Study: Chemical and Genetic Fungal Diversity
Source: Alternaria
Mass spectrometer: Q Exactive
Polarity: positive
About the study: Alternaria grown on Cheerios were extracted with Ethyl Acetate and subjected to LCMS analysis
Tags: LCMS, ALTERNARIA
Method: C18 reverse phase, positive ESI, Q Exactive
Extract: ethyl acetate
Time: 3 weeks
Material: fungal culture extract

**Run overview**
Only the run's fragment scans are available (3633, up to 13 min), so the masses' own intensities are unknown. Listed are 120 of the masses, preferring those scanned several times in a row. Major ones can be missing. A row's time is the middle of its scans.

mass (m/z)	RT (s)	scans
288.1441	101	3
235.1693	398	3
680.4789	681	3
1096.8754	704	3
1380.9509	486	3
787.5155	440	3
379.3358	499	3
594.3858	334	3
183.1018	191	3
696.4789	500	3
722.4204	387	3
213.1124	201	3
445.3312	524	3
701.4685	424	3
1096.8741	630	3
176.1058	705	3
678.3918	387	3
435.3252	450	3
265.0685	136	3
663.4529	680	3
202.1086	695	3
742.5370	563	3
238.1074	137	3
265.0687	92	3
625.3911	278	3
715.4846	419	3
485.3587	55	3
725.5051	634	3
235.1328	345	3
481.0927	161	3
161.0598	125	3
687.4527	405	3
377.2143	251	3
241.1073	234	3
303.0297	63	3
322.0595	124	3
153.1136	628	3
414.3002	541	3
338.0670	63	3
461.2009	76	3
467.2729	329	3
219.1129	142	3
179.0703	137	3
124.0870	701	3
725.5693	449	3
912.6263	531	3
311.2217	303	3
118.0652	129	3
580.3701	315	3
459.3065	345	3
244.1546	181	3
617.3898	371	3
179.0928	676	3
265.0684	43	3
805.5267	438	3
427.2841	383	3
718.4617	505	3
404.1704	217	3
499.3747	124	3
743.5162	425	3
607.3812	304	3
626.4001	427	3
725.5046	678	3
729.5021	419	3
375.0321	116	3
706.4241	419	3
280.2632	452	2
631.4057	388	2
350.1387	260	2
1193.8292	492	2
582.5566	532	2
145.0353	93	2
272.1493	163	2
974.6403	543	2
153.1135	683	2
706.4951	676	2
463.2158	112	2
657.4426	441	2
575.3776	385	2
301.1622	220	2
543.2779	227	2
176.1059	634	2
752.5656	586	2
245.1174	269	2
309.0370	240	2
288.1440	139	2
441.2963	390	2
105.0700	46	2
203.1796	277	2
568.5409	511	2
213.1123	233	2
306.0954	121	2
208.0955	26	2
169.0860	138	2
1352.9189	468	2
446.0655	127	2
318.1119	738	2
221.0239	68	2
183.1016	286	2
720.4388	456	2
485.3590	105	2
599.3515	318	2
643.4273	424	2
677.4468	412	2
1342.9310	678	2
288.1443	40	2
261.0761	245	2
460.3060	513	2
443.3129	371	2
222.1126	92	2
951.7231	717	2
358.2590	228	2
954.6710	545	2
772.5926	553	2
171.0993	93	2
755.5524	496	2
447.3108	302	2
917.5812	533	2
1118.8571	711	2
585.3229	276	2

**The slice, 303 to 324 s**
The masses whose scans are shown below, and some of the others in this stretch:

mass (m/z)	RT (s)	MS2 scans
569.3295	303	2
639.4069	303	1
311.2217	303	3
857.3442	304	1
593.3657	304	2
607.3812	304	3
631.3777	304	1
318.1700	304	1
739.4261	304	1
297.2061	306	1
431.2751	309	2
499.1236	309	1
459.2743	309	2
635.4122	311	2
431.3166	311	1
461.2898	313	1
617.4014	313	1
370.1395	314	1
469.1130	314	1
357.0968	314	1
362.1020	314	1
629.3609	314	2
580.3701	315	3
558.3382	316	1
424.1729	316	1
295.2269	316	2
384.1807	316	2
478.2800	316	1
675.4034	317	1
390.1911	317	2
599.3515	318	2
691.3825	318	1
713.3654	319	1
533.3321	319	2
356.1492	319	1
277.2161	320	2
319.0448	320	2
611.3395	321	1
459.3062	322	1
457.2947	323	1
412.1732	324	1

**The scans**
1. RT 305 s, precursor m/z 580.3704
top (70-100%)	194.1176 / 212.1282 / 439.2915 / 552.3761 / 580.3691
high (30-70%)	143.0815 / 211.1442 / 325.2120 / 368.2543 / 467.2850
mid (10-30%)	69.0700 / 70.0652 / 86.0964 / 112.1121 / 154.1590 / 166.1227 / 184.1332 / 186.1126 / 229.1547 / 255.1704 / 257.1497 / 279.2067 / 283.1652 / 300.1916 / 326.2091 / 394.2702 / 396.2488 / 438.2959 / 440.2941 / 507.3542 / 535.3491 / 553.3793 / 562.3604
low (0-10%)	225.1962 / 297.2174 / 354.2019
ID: Likely formula C29H49N5O7 ([M+H]+, ion C29H50N5O7+). Likely class: Peptidomimetics.
Peaks: 69.0700: C5H9+ | 70.0652: C4H8N+ | 86.0964: C5H12N+ | 112.1121: C7H14N+ | 143.0815: C6H11N2O2+ | 154.1590: C10H20N+ | 166.1227: C10H16NO+ | 184.1332: C10H18NO2+ | 186.1126: C9H16NO3+ | 194.1176: C11H16NO2+ | 211.1442: C11H19N2O2+ | 212.1282: C11H18NO3+ | 225.1962: C13H25N2O+ | 229.1547: C11H21N2O3+ | 255.1704: C13H23N2O3+ | 257.1497: C12H21N2O4+ | 279.2067: C16H27N2O2+ | 283.1652: C14H23N2O4+ | 297.2174: C16H29N2O3+ | 300.1916: C14H26N3O4+ | 325.2120: C17H29N2O4+ | 354.2019: C17H28N3O5+ | 368.2543: C19H34N3O4+ | 394.2702: C21H36N3O4+ | 396.2488: C20H34N3O5+ | 438.2959: C23H40N3O5+ | 439.2915: C22H39N4O5+ | 467.2850: C23H39N4O6+ | 507.3542: C27H47N4O5+ | 535.3491: C28H47N4O6+ | 552.3761: C28H50N5O6+ | 562.3604: C29H48N5O6+ | 580.3691: precursor

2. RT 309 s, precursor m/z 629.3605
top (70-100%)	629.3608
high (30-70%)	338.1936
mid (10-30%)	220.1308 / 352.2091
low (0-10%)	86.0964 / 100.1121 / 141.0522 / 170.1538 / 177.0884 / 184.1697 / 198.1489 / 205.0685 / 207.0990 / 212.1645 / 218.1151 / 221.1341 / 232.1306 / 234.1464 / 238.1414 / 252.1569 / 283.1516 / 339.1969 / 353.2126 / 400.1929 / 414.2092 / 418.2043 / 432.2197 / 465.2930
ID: Fragments with one fitting formula: 170.1538 C10H20NO+, 100.1121 C6H14N+, 86.0964 C5H12N+. No confident formula. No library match.

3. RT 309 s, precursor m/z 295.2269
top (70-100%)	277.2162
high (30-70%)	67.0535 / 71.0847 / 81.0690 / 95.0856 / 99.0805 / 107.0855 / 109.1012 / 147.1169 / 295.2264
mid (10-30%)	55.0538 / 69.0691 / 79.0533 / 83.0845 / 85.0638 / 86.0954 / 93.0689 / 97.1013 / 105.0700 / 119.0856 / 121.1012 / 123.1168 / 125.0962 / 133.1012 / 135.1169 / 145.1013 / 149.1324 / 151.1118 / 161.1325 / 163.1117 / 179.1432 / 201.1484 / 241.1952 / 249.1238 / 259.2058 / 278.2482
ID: Neutral losses: H2O to 277.2162, 2 H2O to 259.2058, 3 H2O to 241.1952. Fragments with one fitting formula: 163.1117 C11H15O+, 161.1325 C12H17+, 151.1118 C10H15O+, 149.1324 C11H17+, 147.1169 C11H15+, 135.1169 C10H15+, 133.1012 C10H13+, 125.0962 C8H13O+, 123.1168 C9H15+, 121.1012 C9H13+, 119.0856 C9H11+, 109.1012 C8H13+, 107.0855 C8H11+, 105.0700 C8H9+, 99.0805 C6H11O+, 97.1013 C7H13+, 95.0856 C7H11+, 55.0538 C4H7+. No confident formula. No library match.

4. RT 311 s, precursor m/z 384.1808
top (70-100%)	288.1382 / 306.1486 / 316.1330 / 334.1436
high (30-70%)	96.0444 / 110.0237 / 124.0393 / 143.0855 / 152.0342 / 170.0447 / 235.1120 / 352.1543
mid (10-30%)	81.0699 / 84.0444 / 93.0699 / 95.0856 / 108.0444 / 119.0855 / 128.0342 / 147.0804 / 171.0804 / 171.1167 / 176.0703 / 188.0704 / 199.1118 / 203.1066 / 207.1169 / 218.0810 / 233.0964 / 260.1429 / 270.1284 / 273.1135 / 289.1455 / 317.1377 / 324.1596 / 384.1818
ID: Ion formula probably C22H26NO5+.
Peaks: 81.0699: C6H9+ | 84.0444: C4H6NO+ | 93.0699: C7H9+ | 95.0856: C7H11+ | 96.0444: C5H6NO+ | 108.0444: C6H6NO+ | 110.0237: C5H4NO2+ | 119.0855: C9H11+ | 124.0393: C6H6NO2+ | 128.0342: C5H6NO3+ | 143.0855: C11H11+ | 147.0804: C10H11O+ | 152.0342: C7H6NO3+ | 170.0447: C7H8NO4+ | 171.0804: C12H11O+ | 171.1167: C13H15+ | 176.0703: C10H10NO2+ | 188.0704: C11H10NO2+ | 199.1118: C14H15O+ | 203.1066: C13H15O2+ | 207.1169: C16H15+ | 218.0810: C12H12NO3+ | 233.0964: C17H13O+ | 235.1120: C17H15O+ | 260.1429: C19H18N+ | 270.1284: C20H16N+ | 288.1382: C20H18NO+ | 289.1455: C20H19NO+• | 306.1486: C20H20NO2+ | 316.1330: C21H18NO2+ | 324.1596: C20H22NO3+ | 334.1436: C21H20NO3+ | 352.1543: C21H22NO4+ | 384.1818: precursor
Structure candidates for C22H27NO6 [M+H-H2O]+, most likely first: Lucilactaene, CC=C(C=C(C)C=CC=CC=C(C)C(=O)C1C(O)=NC2(O)CCOC12)C(=O)OC: 0.15 | none of these: 0.85

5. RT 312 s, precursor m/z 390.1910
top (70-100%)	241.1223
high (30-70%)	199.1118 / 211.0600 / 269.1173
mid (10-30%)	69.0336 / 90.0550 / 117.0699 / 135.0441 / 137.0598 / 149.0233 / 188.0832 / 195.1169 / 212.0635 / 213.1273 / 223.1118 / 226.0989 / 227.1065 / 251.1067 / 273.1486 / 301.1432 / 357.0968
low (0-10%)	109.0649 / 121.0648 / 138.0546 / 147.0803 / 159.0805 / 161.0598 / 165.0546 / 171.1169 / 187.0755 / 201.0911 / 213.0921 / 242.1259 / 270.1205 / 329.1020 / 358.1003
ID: Likely formula C21H27NO6 ([M+H]+, ion C21H28NO6+).
Peaks: 69.0336: C4H5O+ | 90.0550: C3H8NO2+ | 109.0649: C7H9O+ | 117.0699: C9H9+ | 121.0648: C8H9O+ | 135.0441: C8H7O2+ | 137.0598: C8H9O2+ | 138.0546: C7H8NO2+ | 147.0803: C10H11O+ | 149.0233: C8H5O3+ | 159.0805: C11H11O+ | 161.0598: C10H9O2+ | 165.0546: C9H9O3+ | 171.1169: C13H15+ | 187.0755: C12H11O2+ | 188.0832: C12H12O2+• | 195.1169: C15H15+ | 199.1118: C14H15O+ | 201.0911: C13H13O2+ | 211.0600: C10H11O5+ | 213.1273: C15H17O+ | 223.1118: C16H15O+ | 226.0989: C15H14O2+• | 227.1065: C15H15O2+ | 241.1223: C16H17O2+ | 269.1173: C17H17O3+ | 273.1486: C17H21O3+ | 301.1432: C18H21O4+

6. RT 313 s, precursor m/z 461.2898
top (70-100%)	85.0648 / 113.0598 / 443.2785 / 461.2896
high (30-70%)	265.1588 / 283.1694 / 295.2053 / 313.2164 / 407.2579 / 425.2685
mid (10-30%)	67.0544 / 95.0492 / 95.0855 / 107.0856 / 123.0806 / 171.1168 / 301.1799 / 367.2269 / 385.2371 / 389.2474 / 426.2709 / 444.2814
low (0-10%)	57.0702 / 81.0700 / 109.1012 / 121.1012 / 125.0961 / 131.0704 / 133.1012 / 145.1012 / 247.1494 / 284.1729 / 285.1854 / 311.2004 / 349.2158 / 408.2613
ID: Ion formula C27H41O6+; adduct and structure open.
Peaks: 57.0702: C4H9+ | 67.0544: C5H7+ | 81.0700: C6H9+ | 85.0648: C5H9O+ | 95.0492: C6H7O+ | 95.0855: C7H11+ | 107.0856: C8H11+ | 109.1012: C8H13+ | 113.0598: C6H9O2+ | 121.1012: C9H13+ | 123.0806: C8H11O+ | 125.0961: C8H13O+ | 131.0704: C6H11O3+ | 133.1012: C10H13+ | 145.1012: C11H13+ | 171.1168: C13H15+ | 283.1694: C19H23O2+ | 285.1854: C19H25O2+ | 295.2053: C21H27O+ | 301.1799: C19H25O3+ | 311.2004: C21H27O2+ | 313.2164: C21H29O2+ | 349.2158: C24H29O2+ | 367.2269: C24H31O3+ | 385.2371: C24H33O4+ | 389.2474: C27H33O2+ | 407.2579: C27H35O3+ | 425.2685: C27H37O4+ | 443.2785: C27H39O5+ | 461.2896: precursor

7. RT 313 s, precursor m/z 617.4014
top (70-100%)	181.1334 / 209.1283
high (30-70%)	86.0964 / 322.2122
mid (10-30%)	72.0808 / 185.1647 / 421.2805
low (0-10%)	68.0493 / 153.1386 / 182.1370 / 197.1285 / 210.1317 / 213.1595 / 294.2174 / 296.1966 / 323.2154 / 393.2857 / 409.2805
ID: Ion formula probably C32H53N6O6+.
Peaks: 68.0493: C4H6N+ | 72.0808: C4H10N+ | 86.0964: C5H12N+ | 153.1386: C9H17N2+ | 181.1334: C10H17N2O+ | 185.1647: C10H21N2O+ | 197.1285: C10H17N2O2+ | 209.1283: C11H17N2O2+ | 213.1595: C11H21N2O2+ | 294.2174: C16H28N3O2+ | 296.1966: C15H26N3O3+ | 322.2122: C17H28N3O3+ | 393.2857: C21H37N4O3+ | 409.2805: C21H37N4O4+ | 421.2805: C22H37N4O4+

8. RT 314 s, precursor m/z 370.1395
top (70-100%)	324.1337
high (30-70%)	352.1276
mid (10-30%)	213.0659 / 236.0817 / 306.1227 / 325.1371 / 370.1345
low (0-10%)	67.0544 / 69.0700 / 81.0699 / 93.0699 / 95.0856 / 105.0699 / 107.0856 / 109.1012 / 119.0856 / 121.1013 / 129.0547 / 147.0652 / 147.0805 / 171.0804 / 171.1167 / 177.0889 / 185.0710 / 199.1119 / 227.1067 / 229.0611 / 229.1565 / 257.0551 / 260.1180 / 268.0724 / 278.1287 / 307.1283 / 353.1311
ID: Likely formula C19H19N3O5 ([M+H]+, ion C19H20N3O5+).
Peaks: 147.0805: C10H11O+ | 185.0710: C11H9N2O+ | 199.1119: C14H15O+ | 213.0659: C12H9N2O2+ | 227.1067: C15H15O2+ | 236.0817: C14H10N3O+ | 278.1287: C17H16N3O+ | 306.1227: C18H16N3O2+ | 324.1337: C18H18N3O3+

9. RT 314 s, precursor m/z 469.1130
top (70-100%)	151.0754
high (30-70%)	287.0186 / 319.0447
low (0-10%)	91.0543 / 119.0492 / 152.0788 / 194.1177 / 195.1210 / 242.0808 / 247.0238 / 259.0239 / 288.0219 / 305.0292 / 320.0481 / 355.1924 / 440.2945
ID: No confident formula. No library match.

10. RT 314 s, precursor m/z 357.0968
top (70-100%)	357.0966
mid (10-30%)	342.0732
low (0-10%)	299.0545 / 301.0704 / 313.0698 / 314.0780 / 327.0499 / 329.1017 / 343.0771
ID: Ion formula C19H17O7+; adduct and structure open.
Peaks: 299.0545: C16H11O6+ | 301.0704: C16H13O6+ | 313.0698: C17H13O6+ | 314.0780: C17H14O6+• | 327.0499: C17H11O7+ | 329.1017: C18H17O6+ | 342.0732: C18H14O7+• | 357.0966: precursor

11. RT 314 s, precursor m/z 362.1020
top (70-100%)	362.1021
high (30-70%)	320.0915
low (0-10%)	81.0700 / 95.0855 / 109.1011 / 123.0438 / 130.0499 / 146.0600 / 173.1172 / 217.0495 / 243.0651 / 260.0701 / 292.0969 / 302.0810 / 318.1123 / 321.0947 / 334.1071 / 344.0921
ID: Likely formula C21H15NO5 ([M+H]+, ion C21H16NO5+).
Peaks: 146.0600: C9H8NO+ | 292.0969: C18H14NO3+ | 302.0810: C19H12NO3+ | 318.1123: C20H16NO3+ | 320.0915: C19H14NO4+ | 362.1021: precursor

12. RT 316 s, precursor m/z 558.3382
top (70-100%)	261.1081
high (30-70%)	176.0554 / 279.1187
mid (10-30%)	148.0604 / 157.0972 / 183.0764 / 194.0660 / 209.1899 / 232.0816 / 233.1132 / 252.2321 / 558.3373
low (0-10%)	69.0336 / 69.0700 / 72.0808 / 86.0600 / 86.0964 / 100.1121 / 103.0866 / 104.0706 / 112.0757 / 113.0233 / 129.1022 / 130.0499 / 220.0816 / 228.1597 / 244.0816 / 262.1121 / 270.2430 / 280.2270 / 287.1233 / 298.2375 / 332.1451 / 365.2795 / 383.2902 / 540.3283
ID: Fragments with one fitting formula: 157.0972 C7H13N2O2+, 112.0757 C6H10NO+, 104.0706 C4H10NO2+, 103.0866 C4H11N2O+, 86.0600 C4H8NO+, 69.0336 C4H5O+. No confident formula. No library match.

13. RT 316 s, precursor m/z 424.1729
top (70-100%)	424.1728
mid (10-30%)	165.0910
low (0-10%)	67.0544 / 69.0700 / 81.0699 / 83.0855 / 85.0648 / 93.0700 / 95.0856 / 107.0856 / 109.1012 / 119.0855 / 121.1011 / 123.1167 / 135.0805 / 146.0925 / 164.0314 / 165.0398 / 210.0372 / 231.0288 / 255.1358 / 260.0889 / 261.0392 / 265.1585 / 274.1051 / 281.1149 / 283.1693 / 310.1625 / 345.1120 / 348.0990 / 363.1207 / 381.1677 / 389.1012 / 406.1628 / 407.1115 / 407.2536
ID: Ion formula probably C22H27NNaO6+.
Peaks: 67.0544: C5H7+ | 69.0700: C5H9+ | 81.0699: C6H9+ | 83.0855: C6H11+ | 85.0648: C5H9O+ | 93.0700: C7H9+ | 95.0856: C7H11+ | 107.0856: C8H11+ | 109.1012: C8H13+ | 119.0855: C9H11+ | 121.1011: C9H13+ | 123.1167: C9H15+ | 135.0805: C9H11O+ | 164.0314: C6H7NNaO3+ | 165.0398: C5H9O6+ | 165.0910: C10H13O2+ | 210.0372: C7H9NNaO5+ | 231.0288: C12H7O5+ | 255.1358: C15H20NaO2+ | 260.0889: C12H15NNaO4+ | 261.0392: C13H9O6+ | 265.1585: C19H21O+ | 274.1051: C13H17NNaO4+ | 281.1149: C16H18NaO3+ | 283.1693: C19H23O2+ | 363.1207: C20H20NaO5+ | 381.1677: C21H26NaO5+ | 406.1628: C22H25NNaO5+ | 424.1728: precursor
Structure candidates for C22H27NO6 [M+Na]+, most likely first: COc1ccc(CCNC(=O)C=Cc2cc(OC)c(OC)c(OC)c2)cc1OC: 0.10 | none of these: 0.90

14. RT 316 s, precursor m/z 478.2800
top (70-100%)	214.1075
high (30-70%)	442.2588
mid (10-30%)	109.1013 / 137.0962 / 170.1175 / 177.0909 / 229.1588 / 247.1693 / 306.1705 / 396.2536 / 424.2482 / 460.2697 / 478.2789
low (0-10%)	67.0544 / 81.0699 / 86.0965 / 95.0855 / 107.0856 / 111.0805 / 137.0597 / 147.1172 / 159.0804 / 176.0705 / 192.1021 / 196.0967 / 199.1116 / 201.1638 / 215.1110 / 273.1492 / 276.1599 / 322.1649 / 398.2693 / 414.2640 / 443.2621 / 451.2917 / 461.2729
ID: Ion formula C26H40NO7+; adduct and structure open.
Peaks: 67.0544: C5H7+ | 81.0699: C6H9+ | 95.0855: C7H11+ | 107.0856: C8H11+ | 109.1013: C8H13+ | 137.0597: C8H9O2+ | 137.0962: C9H13O+ | 159.0804: C11H11O+ | 170.1175: C9H16NO2+ | 176.0705: C10H10NO2+ | 177.0909: C11H13O2+ | 192.1021: C11H14NO2+ | 196.0967: C10H14NO3+ | 214.1075: C10H16NO4+ | 229.1588: C16H21O+ | 247.1693: C16H23O2+ | 273.1492: C17H21O3+ | 306.1705: C17H24NO4+ | 322.1649: C17H24NO5+ | 396.2536: C25H34NO3+ | 398.2693: C25H36NO3+ | 414.2640: C25H36NO4+ | 424.2482: C26H34NO4+ | 442.2588: C26H36NO5+ | 460.2697: C26H38NO6+ | 478.2789: precursor

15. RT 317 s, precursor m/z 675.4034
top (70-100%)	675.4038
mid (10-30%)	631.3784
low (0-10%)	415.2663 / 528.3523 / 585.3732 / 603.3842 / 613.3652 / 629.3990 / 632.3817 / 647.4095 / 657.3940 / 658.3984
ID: Ion formula probably C32H56N6NaO8+. Another ion of the same compound would help confirm this.
Peaks: 585.3732: C29H50N6NaO5+ | 629.3990: C31H54N6NaO6+ | 631.3784: C30H52N6NaO7+ | 647.4095: C31H56N6NaO7+ | 657.3940: C32H54N6NaO7+ | 675.4038: precursor

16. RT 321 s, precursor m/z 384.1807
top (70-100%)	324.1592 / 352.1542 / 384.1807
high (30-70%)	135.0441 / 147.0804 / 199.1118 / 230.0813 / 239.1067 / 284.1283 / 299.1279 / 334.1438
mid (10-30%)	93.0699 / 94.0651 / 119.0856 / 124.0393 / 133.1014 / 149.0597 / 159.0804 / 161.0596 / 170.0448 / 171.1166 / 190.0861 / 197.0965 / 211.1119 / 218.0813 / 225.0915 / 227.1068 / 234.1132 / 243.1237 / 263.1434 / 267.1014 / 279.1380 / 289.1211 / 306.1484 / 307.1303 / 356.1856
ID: Ion formula C22H26NO5+; adduct and structure open.
Peaks: 93.0699: C7H9+ | 94.0651: C6H8N+ | 119.0856: C9H11+ | 124.0393: C6H6NO2+ | 133.1014: C10H13+ | 135.0441: C8H7O2+ | 147.0804: C10H11O+ | 149.0597: C9H9O2+ | 159.0804: C11H11O+ | 161.0596: C10H9O2+ | 170.0448: C7H8NO4+ | 171.1166: C13H15+ | 190.0861: C11H12NO2+ | 197.0965: C14H13O+ | 199.1118: C14H15O+ | 211.1119: C15H15O+ | 218.0813: C12H12NO3+ | 225.0915: C15H13O2+ | 227.1068: C15H15O2+ | 230.0813: C13H12NO3+ | 234.1132: C13H16NO3+ | 239.1067: C16H15O2+ | 243.1237: C12H19O5+ | 263.1434: C19H19O+ | 267.1014: C17H15O3+ | 279.1380: C19H19O2+ | 284.1283: C17H18NO3+ | 289.1211: C20H17O2+ | 299.1279: C18H19O4+ | 306.1484: C20H20NO2+ | 324.1592: C20H22NO3+ | 334.1438: C21H20NO3+ | 352.1542: C21H22NO4+ | 356.1856: C21H26NO4+ | 384.1807: precursor

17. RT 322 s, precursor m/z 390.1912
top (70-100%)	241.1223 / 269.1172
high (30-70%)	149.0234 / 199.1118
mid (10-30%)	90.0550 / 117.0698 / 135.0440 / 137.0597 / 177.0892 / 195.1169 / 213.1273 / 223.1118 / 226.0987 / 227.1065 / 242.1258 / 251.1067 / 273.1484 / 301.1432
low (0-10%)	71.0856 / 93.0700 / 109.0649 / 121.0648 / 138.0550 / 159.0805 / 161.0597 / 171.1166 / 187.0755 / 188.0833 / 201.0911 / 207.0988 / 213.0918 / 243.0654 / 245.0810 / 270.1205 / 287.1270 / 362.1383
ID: Likely formula C21H27NO6 ([M+H]+, ion C21H28NO6+).
Peaks: 71.0856: C5H11+ | 90.0550: C3H8NO2+ | 93.0700: C7H9+ | 109.0649: C7H9O+ | 117.0698: C9H9+ | 121.0648: C8H9O+ | 135.0440: C8H7O2+ | 137.0597: C8H9O2+ | 138.0550: C7H8NO2+ | 149.0234: C8H5O3+ | 159.0805: C11H11O+ | 161.0597: C10H9O2+ | 171.1166: C13H15+ | 187.0755: C12H11O2+ | 195.1169: C15H15+ | 199.1118: C14H15O+ | 201.0911: C13H13O2+ | 213.0918: C14H13O2+ | 213.1273: C15H17O+ | 223.1118: C16H15O+ | 226.0987: C15H14O2+• | 227.1065: C15H15O2+ | 241.1223: C16H17O2+ | 243.0654: C14H11O4+ | 245.0810: C14H13O4+ | 269.1172: C17H17O3+ | 273.1484: C17H21O3+ | 287.1270: C17H19O4+ | 301.1432: C18H21O4+

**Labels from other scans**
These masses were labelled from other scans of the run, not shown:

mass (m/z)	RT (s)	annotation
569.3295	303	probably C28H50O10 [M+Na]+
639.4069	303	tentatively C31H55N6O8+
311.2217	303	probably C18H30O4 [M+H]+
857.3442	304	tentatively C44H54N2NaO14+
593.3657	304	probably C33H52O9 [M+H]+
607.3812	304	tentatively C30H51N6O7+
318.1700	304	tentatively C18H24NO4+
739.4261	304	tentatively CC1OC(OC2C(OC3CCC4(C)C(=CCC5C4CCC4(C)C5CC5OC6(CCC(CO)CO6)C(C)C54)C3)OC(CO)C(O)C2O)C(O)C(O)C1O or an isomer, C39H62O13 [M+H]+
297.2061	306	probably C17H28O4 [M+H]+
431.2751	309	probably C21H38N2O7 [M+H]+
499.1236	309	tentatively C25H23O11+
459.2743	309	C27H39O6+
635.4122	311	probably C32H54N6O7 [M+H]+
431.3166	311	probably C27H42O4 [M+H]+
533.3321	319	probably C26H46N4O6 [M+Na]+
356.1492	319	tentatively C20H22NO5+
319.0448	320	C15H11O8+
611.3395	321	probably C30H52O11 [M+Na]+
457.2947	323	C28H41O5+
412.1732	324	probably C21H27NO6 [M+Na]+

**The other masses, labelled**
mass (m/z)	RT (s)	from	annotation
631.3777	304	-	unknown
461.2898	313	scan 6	C27H41O6+
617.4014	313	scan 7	tentatively C32H53N6O6+
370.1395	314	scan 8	probably C19H19N3O5 [M+H]+
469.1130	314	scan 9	unknown
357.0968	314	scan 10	C19H17O7+
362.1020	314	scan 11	probably C21H15NO5 [M+H]+
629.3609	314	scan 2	unknown
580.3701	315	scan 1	probably C29H49N5O7 [M+H]+
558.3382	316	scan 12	unknown
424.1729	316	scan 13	tentatively C22H27NNaO6+
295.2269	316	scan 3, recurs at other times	unknown (perhaps background, or a peak's tail)
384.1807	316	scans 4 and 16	tentatively C22H26NO5+
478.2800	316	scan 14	C26H40NO7+
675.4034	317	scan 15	tentatively C32H56N6NaO8+
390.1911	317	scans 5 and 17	probably C21H27NO6 [M+H]+
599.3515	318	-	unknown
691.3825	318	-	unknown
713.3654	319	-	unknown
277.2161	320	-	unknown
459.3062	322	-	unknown